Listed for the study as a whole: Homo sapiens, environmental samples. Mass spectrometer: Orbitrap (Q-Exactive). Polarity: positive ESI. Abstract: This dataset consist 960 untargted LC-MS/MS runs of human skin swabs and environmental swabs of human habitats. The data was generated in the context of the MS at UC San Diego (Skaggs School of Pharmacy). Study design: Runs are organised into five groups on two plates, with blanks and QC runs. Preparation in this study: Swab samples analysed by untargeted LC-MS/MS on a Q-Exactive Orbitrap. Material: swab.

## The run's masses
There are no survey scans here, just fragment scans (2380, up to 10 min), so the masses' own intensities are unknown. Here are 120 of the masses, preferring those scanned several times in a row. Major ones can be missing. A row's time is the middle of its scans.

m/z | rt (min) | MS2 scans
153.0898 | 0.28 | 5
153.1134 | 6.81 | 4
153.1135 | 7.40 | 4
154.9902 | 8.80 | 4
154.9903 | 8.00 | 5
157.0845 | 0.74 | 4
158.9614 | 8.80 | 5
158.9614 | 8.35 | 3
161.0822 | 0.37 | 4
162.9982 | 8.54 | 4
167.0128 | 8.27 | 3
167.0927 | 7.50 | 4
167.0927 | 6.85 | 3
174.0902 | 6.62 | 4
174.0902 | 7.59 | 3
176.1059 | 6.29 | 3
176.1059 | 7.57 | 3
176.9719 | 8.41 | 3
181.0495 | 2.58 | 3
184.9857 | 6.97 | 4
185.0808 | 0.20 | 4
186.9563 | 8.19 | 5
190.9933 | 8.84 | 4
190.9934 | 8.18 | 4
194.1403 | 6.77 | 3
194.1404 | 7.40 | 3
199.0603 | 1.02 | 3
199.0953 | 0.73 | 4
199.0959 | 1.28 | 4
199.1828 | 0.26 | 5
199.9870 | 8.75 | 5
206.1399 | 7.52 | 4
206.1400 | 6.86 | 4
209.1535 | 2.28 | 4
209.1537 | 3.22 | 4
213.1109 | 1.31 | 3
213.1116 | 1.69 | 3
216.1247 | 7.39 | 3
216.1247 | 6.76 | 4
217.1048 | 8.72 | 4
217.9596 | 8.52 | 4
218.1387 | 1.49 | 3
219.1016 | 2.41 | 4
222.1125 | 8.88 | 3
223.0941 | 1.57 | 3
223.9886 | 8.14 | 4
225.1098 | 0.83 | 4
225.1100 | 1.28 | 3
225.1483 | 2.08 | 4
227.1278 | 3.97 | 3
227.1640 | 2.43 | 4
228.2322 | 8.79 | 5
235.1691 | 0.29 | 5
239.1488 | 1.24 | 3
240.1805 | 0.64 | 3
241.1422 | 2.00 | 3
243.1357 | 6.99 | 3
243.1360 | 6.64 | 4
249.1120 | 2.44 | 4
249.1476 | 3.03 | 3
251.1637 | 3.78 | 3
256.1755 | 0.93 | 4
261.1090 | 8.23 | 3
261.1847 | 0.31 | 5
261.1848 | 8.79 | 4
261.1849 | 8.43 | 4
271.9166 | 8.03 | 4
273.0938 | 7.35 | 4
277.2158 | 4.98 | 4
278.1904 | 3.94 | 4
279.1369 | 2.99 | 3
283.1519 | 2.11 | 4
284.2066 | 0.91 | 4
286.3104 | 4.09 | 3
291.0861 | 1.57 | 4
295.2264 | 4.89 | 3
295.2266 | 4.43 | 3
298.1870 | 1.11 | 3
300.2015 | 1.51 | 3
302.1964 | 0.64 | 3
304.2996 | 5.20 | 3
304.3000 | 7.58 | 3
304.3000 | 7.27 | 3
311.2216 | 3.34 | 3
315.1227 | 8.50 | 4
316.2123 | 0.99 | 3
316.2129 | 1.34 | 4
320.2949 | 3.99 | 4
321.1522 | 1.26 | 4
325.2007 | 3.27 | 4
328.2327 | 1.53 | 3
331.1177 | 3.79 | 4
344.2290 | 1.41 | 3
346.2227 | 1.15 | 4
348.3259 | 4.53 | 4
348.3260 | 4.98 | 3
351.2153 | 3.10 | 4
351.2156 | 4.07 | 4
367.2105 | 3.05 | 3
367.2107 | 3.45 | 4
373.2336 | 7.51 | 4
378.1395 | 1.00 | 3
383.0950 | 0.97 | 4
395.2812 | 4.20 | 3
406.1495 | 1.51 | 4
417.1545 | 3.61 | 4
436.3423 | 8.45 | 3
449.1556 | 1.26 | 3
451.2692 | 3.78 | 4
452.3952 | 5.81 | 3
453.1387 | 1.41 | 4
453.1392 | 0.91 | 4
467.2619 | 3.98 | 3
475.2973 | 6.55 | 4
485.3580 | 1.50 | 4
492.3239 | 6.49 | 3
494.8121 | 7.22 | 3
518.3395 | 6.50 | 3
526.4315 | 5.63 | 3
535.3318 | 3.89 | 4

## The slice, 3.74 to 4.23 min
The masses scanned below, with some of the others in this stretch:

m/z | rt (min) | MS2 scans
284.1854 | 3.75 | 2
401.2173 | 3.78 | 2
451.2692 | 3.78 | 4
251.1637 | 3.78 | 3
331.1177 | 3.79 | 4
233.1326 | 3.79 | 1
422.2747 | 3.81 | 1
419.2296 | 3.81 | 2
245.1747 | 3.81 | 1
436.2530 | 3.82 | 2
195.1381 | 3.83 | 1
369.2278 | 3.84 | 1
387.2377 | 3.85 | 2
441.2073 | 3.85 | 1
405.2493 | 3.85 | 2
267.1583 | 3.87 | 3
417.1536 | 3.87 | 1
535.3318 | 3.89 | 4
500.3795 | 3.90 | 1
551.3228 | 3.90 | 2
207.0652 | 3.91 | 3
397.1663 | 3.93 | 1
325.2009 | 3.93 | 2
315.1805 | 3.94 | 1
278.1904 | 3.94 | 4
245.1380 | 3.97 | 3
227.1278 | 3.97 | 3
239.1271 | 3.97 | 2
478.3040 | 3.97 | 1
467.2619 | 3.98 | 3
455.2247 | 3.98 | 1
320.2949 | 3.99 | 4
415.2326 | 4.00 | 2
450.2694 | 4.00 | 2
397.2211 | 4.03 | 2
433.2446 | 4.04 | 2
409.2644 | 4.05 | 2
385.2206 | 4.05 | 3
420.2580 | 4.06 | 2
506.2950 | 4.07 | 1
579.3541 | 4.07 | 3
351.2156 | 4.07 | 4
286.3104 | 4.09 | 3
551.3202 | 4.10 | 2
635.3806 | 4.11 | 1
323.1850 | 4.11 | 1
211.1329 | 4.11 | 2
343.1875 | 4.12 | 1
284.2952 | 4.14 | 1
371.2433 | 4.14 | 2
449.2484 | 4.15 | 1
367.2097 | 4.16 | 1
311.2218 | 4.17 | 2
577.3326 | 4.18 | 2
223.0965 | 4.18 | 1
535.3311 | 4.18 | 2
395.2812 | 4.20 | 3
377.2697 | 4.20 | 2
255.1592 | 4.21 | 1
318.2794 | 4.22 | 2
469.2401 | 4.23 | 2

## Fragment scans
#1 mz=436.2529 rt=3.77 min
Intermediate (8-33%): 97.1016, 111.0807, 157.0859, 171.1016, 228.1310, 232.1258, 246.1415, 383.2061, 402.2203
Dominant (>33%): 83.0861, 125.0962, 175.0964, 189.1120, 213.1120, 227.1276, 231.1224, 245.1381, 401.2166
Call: Ion formula probably C20H38NO9+.
Peaks:
83.0861 C6H11+
97.1016 C7H13+
111.0807 C7H11O+
157.0859 C8H13O3+
171.1016 C9H15O3+
175.0964 C8H15O4+
189.1120 C9H17O4+
213.1120 C11H17O4+
227.1276 C12H19O4+
231.1224 C11H19O5+
245.1381 C12H21O5+ loss of C8H17NO4
383.2061 C20H31O7+ loss of 2 H2O + NH3
401.2166 C20H33O8+ loss of H2O + NH3

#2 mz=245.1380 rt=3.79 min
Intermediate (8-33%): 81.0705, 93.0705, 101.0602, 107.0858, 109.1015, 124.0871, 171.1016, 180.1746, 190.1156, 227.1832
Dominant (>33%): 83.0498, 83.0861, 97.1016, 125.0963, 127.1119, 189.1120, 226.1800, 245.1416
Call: Ion formula probably C12H21O5+.
Peaks:
81.0705 C6H9+ loss of C6H12O5
83.0498 C5H7O+ loss of C7H14O4
83.0861 C6H11+ loss of C6H10O5
93.0705 C7H9+ loss of C5H12O5
97.1016 C7H13+ loss of C5H8O5
101.0602 C5H9O2+ loss of C7H12O3
107.0858 C8H11+ loss of C4H10O5
109.1015 C8H13+ loss of C4H8O5
127.1119 C8H15O+ loss of C4H6O4
171.1016 C9H15O3+ loss of C3H6O2
189.1120 C9H17O4+ loss of C3H4O
245.1416 C12H21O5+ precursor

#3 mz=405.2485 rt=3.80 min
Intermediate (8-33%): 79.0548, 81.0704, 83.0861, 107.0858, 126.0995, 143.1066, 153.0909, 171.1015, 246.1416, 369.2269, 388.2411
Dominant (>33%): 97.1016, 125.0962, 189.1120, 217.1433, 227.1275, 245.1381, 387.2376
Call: Ion formula probably C20H37O8+.
Peaks:
79.0548 C6H7+
81.0704 C6H9+
83.0861 C6H11+
97.1016 C7H13+
107.0858 C8H11+
143.1066 C8H15O2+
153.0909 C9H13O2+
171.1015 C9H15O3+
189.1120 C9H17O4+
217.1433 C11H21O4+ loss of C9H16O4
227.1275 C12H19O4+ loss of C8H18O4
245.1381 C12H21O5+ loss of C8H16O3
369.2269 C20H33O6+ loss of 2 H2O
387.2376 C20H35O7+ loss of H2O

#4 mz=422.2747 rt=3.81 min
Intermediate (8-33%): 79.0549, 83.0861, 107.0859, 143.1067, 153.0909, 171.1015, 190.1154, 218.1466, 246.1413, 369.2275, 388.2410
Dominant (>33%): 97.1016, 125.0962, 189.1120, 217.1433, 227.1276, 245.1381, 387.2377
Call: Ion formula probably C20H40NO8+.
Peaks:
79.0549 C6H7+
83.0861 C6H11+
97.1016 C7H13+
107.0859 C8H11+
143.1067 C8H15O2+
153.0909 C9H13O2+
171.1015 C9H15O3+
189.1120 C9H17O4+
217.1433 C11H21O4+
227.1276 C12H19O4+
245.1381 C12H21O5+ loss of C8H19NO3
369.2275 C20H33O6+ loss of 2 H2O + NH3
387.2377 C20H35O7+ loss of H2O + NH3

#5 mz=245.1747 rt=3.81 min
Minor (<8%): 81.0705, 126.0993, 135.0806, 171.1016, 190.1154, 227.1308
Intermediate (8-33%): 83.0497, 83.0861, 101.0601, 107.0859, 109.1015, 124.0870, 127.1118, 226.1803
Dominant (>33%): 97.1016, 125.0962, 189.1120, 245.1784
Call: Precursor loses C4H8 to 189.1120. Formula candidates: C13H25O4+ 0.79. The first would be C13H24O4 as [M+H]+. Under C13H25O4+: assigned ions: 189.1120 C9H17O4+, 171.1016 C9H15O3+, 127.1118 C8H15O+, 109.1015 C8H13+, 107.0859 C8H11+, 101.0601 C5H9O2+, 97.1016 C7H13+, 83.0861 C6H11+, 83.0497 C5H7O+, 81.0705 C6H9+. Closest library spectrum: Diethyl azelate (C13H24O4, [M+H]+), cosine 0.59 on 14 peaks; too weak to name it.

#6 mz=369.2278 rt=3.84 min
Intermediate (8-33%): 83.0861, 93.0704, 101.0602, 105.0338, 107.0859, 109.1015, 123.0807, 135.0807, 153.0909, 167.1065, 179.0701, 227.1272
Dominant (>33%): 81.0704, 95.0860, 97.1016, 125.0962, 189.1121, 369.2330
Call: Formula candidates: C20H33O6+ 0.71. Under C20H33O6+: assigned ions: 227.1272 C12H19O4+, 189.1121 C9H17O4+, 179.0701 C10H11O3+, 167.1065 C10H15O2+, 153.0909 C9H13O2+, 135.0807 C9H11O+, 123.0807 C8H11O+, 109.1015 C8H13+, 107.0859 C8H11+, 105.0338 C7H5O+, 101.0602 C5H9O2+, 97.1016 C7H13+, 95.0860 C7H11+, 93.0704 C7H9+, 83.0861 C6H11+, 81.0704 C6H9+. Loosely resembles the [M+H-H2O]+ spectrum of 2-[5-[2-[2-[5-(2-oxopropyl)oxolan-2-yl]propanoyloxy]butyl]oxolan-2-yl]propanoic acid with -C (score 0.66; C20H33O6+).

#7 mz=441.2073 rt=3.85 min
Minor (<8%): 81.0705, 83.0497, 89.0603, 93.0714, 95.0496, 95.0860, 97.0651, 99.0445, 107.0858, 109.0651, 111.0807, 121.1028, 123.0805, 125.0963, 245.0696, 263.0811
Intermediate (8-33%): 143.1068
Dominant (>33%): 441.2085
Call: Ion formula probably C20H34NaO9+.
Peaks:
81.0705 C6H9+
83.0497 C5H7O+
89.0603 C4H9O2+
95.0496 C6H7O+
95.0860 C7H11+
97.0651 C6H9O+
99.0445 C5H7O2+
107.0858 C8H11+
109.0651 C7H9O+
111.0807 C7H11O+
123.0805 C8H11O+
143.1068 C8H15O2+
441.2085 C20H34NaO9+ precursor

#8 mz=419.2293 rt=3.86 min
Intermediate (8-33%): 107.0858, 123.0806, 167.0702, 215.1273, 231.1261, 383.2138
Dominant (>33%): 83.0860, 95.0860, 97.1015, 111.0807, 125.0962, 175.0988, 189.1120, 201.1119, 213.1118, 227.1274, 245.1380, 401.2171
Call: Likely magnesium adduct ion: MgC17H36N4O4Cl+.

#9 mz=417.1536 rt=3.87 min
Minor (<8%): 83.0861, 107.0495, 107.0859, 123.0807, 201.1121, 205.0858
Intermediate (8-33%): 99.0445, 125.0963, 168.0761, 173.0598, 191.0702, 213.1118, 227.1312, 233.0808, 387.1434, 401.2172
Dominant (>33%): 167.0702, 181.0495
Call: [M+H-H2O]+ of C22H26O9; best candidate, uncertain: Ciwujiatone, COc1cc(C(=O)C2COC(c3cc(OC)c(O)c(OC)c3)C2CO)cc(OC)c1O. Class: Furanoid lignans.
Chance of each structure for C22H26O9 [M+H-H2O]+:
Ciwujiatone, COc1cc(C(=O)C2COC(c3cc(OC)c(O)c(OC)c3)C2CO)cc(OC)c1O 53%
COc1cc(C2OCC3C2COC3(O)c2cc(OC)c(O)c(OC)c2)cc(OC)c1O (in silico) 3%
not listed 44%
Peaks:
83.0861 C6H11+
99.0445 C5H7O2+
107.0495 C7H7O+
107.0859 C8H11+
123.0807 C8H11O+
167.0702 C9H11O3+
173.0598 C11H9O2+
181.0495 C9H9O4+
191.0702 C11H11O3+
201.1121 C10H17O4+
205.0858 C12H13O3+
213.1118 C11H17O4+
233.0808 C13H13O4+ loss of C9H12O4
387.1434 C21H23O7+ loss of CH2O

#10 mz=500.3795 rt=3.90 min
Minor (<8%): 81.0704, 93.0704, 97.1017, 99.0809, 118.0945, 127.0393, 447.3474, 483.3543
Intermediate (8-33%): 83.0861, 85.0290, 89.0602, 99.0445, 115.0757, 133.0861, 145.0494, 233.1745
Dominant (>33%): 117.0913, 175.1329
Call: C24H54NO9+; most likely C24H50O9 as [M+NH4]+. No structure assigned.
Chance of each structure for C24H50O9 [M+NH4]+:
PPG (8), CC(O)COC(C)COC(C)COC(C)COC(C)COC(C)COC(C)COC(C)CO 10%
not listed 90%
Peaks:
81.0704 C6H9+
83.0861 C6H11+
85.0290 C4H5O2+
89.0602 C4H9O2+
93.0704 C7H9+
97.1017 C7H13+
99.0445 C5H7O2+
99.0809 C6H11O+
115.0757 C6H11O2+
117.0913 C6H13O2+
127.0393 C6H7O3+
133.0861 C6H13O3+
145.0494 C6H9O4+
175.1329 C9H19O3+
233.1745 C12H25O4+
483.3543 C24H51O9+ loss of NH3

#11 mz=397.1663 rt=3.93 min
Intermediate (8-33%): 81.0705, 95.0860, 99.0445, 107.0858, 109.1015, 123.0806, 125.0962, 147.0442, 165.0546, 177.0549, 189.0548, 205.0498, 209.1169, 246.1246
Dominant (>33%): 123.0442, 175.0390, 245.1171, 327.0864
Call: Fragments with one fitting formula: 123.0806 C8H11O+, 123.0442 C7H7O2+, 109.1015 C8H13+, 107.0858 C8H11+, 99.0445 C5H7O2+, 95.0860 C7H11+, 81.0705 C6H9+. Formula candidates: C23H25O6+ 0.26.

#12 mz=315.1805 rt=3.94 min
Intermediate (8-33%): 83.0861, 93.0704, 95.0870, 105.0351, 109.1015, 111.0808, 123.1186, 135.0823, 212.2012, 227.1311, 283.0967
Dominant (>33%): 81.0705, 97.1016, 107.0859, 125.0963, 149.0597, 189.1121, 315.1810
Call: C16H27O6+; most likely C16H26O6 as [M+H]+. No structure assigned. A better scan would help confirm this.
Peaks:
81.0705 C6H9+
83.0861 C6H11+
93.0704 C7H9+
97.1016 C7H13+
107.0859 C8H11+
109.1015 C8H13+
111.0808 C7H11O+
149.0597 C9H9O2+
189.1121 C9H17O4+ loss of C7H10O2
315.1810 C16H27O6+ precursor

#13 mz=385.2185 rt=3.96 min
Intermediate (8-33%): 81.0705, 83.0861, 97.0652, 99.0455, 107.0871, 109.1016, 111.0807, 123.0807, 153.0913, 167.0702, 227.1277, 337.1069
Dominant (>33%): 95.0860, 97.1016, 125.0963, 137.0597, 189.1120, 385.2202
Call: Fragments with one fitting formula: 123.0807 C8H11O+, 111.0807 C7H11O+, 109.1016 C8H13+, 97.1016 C7H13+, 97.0652 C6H9O+, 95.0860 C7H11+, 83.0861 C6H11+, 81.0705 C6H9+.

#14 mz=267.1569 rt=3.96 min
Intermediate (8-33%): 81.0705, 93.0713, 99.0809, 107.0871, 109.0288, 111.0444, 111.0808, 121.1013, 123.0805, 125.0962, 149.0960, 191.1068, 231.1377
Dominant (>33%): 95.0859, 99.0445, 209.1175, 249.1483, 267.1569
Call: Ion formula probably C13H24NaO4+. Another ion of the same compound would help confirm this.
Peaks:
81.0705 C6H9+ loss of C7H15NaO4
95.0859 C7H11+ loss of C6H13NaO4
99.0445 C5H7O2+ loss of C8H17NaO2
99.0809 C6H11O+ loss of C7H13NaO3
109.0288 C6H5O2+
111.0444 C6H7O2+
111.0808 C7H11O+ loss of C6H13NaO3
121.1013 C9H13+
123.0805 C8H11O+
149.0960 C10H13O+
267.1569 C13H24NaO4+ precursor

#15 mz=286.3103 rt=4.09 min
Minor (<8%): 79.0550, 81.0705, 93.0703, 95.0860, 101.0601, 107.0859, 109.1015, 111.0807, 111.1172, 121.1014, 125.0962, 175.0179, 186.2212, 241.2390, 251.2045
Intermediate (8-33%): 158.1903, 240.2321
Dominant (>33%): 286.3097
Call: Ion formula probably C18H40NO+.

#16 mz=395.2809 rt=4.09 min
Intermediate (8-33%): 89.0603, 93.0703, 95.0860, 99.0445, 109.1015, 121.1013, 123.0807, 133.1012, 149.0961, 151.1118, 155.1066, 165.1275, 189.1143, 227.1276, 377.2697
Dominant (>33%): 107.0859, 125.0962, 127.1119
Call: Ion formula probably C23H39O5+. A better scan would help confirm this.
Peaks:
93.0703 C7H9+
95.0860 C7H11+
99.0445 C5H7O2+
107.0859 C8H11+
109.1015 C8H13+
121.1013 C9H13+
123.0807 C8H11O+
127.1119 C8H15O+
133.1012 C10H13+
149.0961 C10H13O+
151.1118 C10H15O+
155.1066 C9H15O2+
165.1275 C11H17O+
227.1276 C12H19O4+ loss of C11H20O
377.2697 C23H37O4+ loss of H2O

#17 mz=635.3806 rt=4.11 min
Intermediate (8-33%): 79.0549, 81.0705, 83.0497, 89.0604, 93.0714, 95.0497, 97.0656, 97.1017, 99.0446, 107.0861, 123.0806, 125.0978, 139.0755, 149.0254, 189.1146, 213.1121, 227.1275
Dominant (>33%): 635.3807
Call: Ion formula probably C35H55O10+. A better scan would help confirm this.

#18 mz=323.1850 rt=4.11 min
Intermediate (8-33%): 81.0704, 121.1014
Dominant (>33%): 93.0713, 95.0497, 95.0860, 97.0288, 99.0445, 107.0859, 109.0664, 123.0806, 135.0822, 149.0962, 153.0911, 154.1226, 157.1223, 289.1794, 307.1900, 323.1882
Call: Fragments with one fitting formula: 149.0962 C10H13O+, 123.0806 C8H11O+, 121.1014 C9H13+, 107.0859 C8H11+, 99.0445 C5H7O2+, 97.0288 C5H5O2+, 95.0860 C7H11+, 95.0497 C6H7O+, 81.0704 C6H9+.

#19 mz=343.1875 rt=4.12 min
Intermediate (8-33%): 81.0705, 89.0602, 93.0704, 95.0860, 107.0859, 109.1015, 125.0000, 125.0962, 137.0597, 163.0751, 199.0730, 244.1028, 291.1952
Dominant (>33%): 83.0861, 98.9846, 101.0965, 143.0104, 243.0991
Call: [M+H]+ of C14H31O7P; best candidate, uncertain: bis(2-butoxyethyl) 2-hydroxyethyl phosphate, CCCCOCCOP(=O)(OCCO)OCCOCCCC. Class: Organic phosphoric acids and derivatives.
Chance of each structure for C14H31O7P [M+H]+:
bis(2-butoxyethyl) 2-hydroxyethyl phosphate, CCCCOCCOP(=O)(OCCO)OCCOCCCC 57%
CCCCOCCOCCOP(=O)(O)OCCOCCCC (in silico) 5%
not listed 38%
Peaks:
81.0705 C6H9+
83.0861 C6H11+
89.0602 C4H9O2+
93.0704 C7H9+
95.0860 C7H11+
98.9846 H4O4P+
101.0965 C6H13O+
107.0859 C8H11+
109.1015 C8H13+
125.0000 C2H6O4P+
137.0597 C8H9O2+
143.0104 C2H8O5P+
163.0751 C10H11O2+
199.0730 C6H16O5P+ loss of C8H16O2
243.0991 C8H20O6P+ loss of C6H12O

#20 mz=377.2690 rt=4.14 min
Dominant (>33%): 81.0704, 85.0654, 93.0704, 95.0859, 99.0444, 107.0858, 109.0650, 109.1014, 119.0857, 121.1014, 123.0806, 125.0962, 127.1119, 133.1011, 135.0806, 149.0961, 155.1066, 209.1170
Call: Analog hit: 5-(1,2,4a,5-tetramethyl-7-oxo-3,4,8,8a-tetrahydro-2H-naphthalen-1-yl)-3-methylpentanoic acid | CC1=CC(=O)CC2C1(C)CCC(C)C2(C)CCC(C)CC(=O)O | [M+H]+ | delta +56.0262 | +C3H4O. So [M+H]+ of C23H36O4. The link is tentative.
Peaks:
81.0704 C6H9+
85.0654 C5H9O+
93.0704 C7H9+
95.0859 C7H11+
99.0444 C5H7O2+
107.0858 C8H11+
109.0650 C7H9O+
109.1014 C8H13+
119.0857 C9H11+
121.1014 C9H13+
123.0806 C8H11O+
133.1011 C10H13+
135.0806 C9H11O+
149.0961 C10H13O+

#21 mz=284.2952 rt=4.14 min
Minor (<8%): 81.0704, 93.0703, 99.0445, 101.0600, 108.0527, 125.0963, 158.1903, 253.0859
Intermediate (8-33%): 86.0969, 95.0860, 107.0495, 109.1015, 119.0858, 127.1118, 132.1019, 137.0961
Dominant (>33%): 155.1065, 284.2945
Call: Composition C18H38NO+; not identified further. A better scan would help confirm this.

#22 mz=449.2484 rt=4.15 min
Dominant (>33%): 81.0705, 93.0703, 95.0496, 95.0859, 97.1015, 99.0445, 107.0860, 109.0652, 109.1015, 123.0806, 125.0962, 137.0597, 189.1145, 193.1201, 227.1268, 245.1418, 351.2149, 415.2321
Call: Ion formula probably C23H38NaO7+. A better scan would help confirm this.
Peaks:
81.0705 C6H9+
93.0703 C7H9+
95.0496 C6H7O+
95.0859 C7H11+
97.1015 C7H13+
99.0445 C5H7O2+
107.0860 C8H11+
109.0652 C7H9O+
109.1015 C8H13+
123.0806 C8H11O+
137.0597 C8H9O2+
193.1201 C10H18NaO2+
351.2149 C18H32NaO5+ loss of C5H6O2

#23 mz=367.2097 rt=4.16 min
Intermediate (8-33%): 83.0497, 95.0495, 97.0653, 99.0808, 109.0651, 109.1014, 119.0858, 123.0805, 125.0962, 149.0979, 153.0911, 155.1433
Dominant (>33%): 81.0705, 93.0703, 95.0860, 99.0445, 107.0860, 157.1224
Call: Formula candidates: C20H31O6+ 0.77. Under C20H31O6+: fragment formulas: 157.1224 C9H17O2+, 155.1433 C10H19O+, 153.0911 C9H13O2+, 123.0805 C8H11O+, 119.0858 C9H11+, 109.1014 C8H13+, 109.0651 C7H9O+, 107.0860 C8H11+, 99.0808 C6H11O+, 99.0445 C5H7O2+, 97.0653 C6H9O+, 95.0860 C7H11+, 95.0495 C6H7O+, 93.0703 C7H9+, 83.0497 C5H7O+, 81.0705 C6H9+.

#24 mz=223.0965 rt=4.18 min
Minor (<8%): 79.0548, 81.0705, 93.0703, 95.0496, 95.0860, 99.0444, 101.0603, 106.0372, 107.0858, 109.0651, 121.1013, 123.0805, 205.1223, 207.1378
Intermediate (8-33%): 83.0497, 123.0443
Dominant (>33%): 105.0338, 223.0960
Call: Composition C12H15O4+; not identified further. Class: Benzene and substituted derivatives.
Chance of each structure:
[3-(hydroxymethyl)oxetan-3-yl]methyl benzoate, O=C(OCC1(CO)COC1)c1ccccc1 as [M+H]+ 15%
[3-hydroxy-2,2-bis(hydroxymethyl)propyl] benzoate, O=C(OCC(CO)(CO)CO)c1ccccc1 as [M+H-H2O]+ 7%
not listed 78%
Peaks:
79.0548 C6H7+ loss of C6H8O4
81.0705 C6H9+ loss of C6H6O4
83.0497 C5H7O+ loss of C7H8O3
93.0703 C7H9+ loss of C5H6O4
95.0496 C6H7O+ loss of C6H8O3
95.0860 C7H11+ loss of C5H4O4
99.0444 C5H7O2+ loss of C7H8O2
101.0603 C5H9O2+ loss of C7H6O2
105.0338 C7H5O+ loss of C5H10O3
107.0858 C8H11+ loss of C4H4O4
109.0651 C7H9O+ loss of C5H6O3
121.1013 C9H13+ loss of C3H2O4
123.0443 C7H7O2+ loss of C5H8O2
123.0805 C8H11O+ loss of C4H4O3
223.0960 C12H15O4+ precursor

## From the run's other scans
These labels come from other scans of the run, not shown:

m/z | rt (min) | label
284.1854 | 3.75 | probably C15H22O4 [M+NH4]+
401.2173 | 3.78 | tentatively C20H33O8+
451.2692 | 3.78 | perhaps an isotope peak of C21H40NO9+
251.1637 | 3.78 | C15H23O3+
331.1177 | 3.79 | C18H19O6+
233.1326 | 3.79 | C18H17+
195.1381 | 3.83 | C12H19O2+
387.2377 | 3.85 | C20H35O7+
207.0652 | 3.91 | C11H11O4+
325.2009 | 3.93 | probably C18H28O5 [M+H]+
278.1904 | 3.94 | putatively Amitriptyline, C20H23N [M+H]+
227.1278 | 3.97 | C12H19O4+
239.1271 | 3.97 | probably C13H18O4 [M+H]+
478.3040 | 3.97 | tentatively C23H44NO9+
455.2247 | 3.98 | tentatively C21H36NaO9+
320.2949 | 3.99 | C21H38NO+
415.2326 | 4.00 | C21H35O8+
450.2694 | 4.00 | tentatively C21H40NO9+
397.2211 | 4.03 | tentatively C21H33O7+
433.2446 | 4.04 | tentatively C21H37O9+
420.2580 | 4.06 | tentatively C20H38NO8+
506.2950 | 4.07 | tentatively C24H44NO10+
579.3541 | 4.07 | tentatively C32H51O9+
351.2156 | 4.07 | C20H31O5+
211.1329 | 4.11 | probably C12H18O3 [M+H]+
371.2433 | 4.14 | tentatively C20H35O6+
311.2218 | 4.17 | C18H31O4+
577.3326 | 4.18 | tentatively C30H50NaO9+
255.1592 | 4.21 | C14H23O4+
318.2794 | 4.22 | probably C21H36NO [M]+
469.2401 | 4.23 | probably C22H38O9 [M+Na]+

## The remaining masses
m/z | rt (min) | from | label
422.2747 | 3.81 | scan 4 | tentatively C20H40NO8+
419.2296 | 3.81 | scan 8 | probably a magnesium adduct ion
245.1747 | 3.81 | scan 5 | unknown
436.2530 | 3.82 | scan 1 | tentatively C20H38NO9+
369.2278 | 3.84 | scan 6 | unknown
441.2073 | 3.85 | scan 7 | tentatively C20H34NaO9+
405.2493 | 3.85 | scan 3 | tentatively C20H37O8+
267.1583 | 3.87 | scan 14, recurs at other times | tentatively C13H24NaO4+ (perhaps background, or a peak's tail)
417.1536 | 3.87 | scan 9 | tentatively Ciwujiatone, C22H26O9 [M+H-H2O]+
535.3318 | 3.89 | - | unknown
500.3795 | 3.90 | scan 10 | probably C24H50O9 [M+NH4]+
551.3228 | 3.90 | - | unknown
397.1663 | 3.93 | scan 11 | unknown
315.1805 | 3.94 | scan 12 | probably C16H26O6 [M+H]+
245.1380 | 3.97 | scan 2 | tentatively C12H21O5+
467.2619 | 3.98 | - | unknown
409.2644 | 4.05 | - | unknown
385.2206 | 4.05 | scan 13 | unknown
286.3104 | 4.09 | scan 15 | tentatively C18H40NO+
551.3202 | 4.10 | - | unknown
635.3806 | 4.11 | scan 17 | tentatively C35H55O10+
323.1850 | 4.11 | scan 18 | unknown
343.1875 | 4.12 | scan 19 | tentatively bis(2-butoxyethyl) 2-hydroxyethyl phosphate, C14H31O7P [M+H]+, usually a lab contaminant
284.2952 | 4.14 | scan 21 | probably C18H38NO+
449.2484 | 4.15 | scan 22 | tentatively C23H38NaO7+
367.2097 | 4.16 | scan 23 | unknown
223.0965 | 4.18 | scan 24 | C12H15O4+
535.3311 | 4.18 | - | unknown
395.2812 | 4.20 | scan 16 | tentatively C23H39O5+
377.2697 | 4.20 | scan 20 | probably C23H36O4 [M+H]+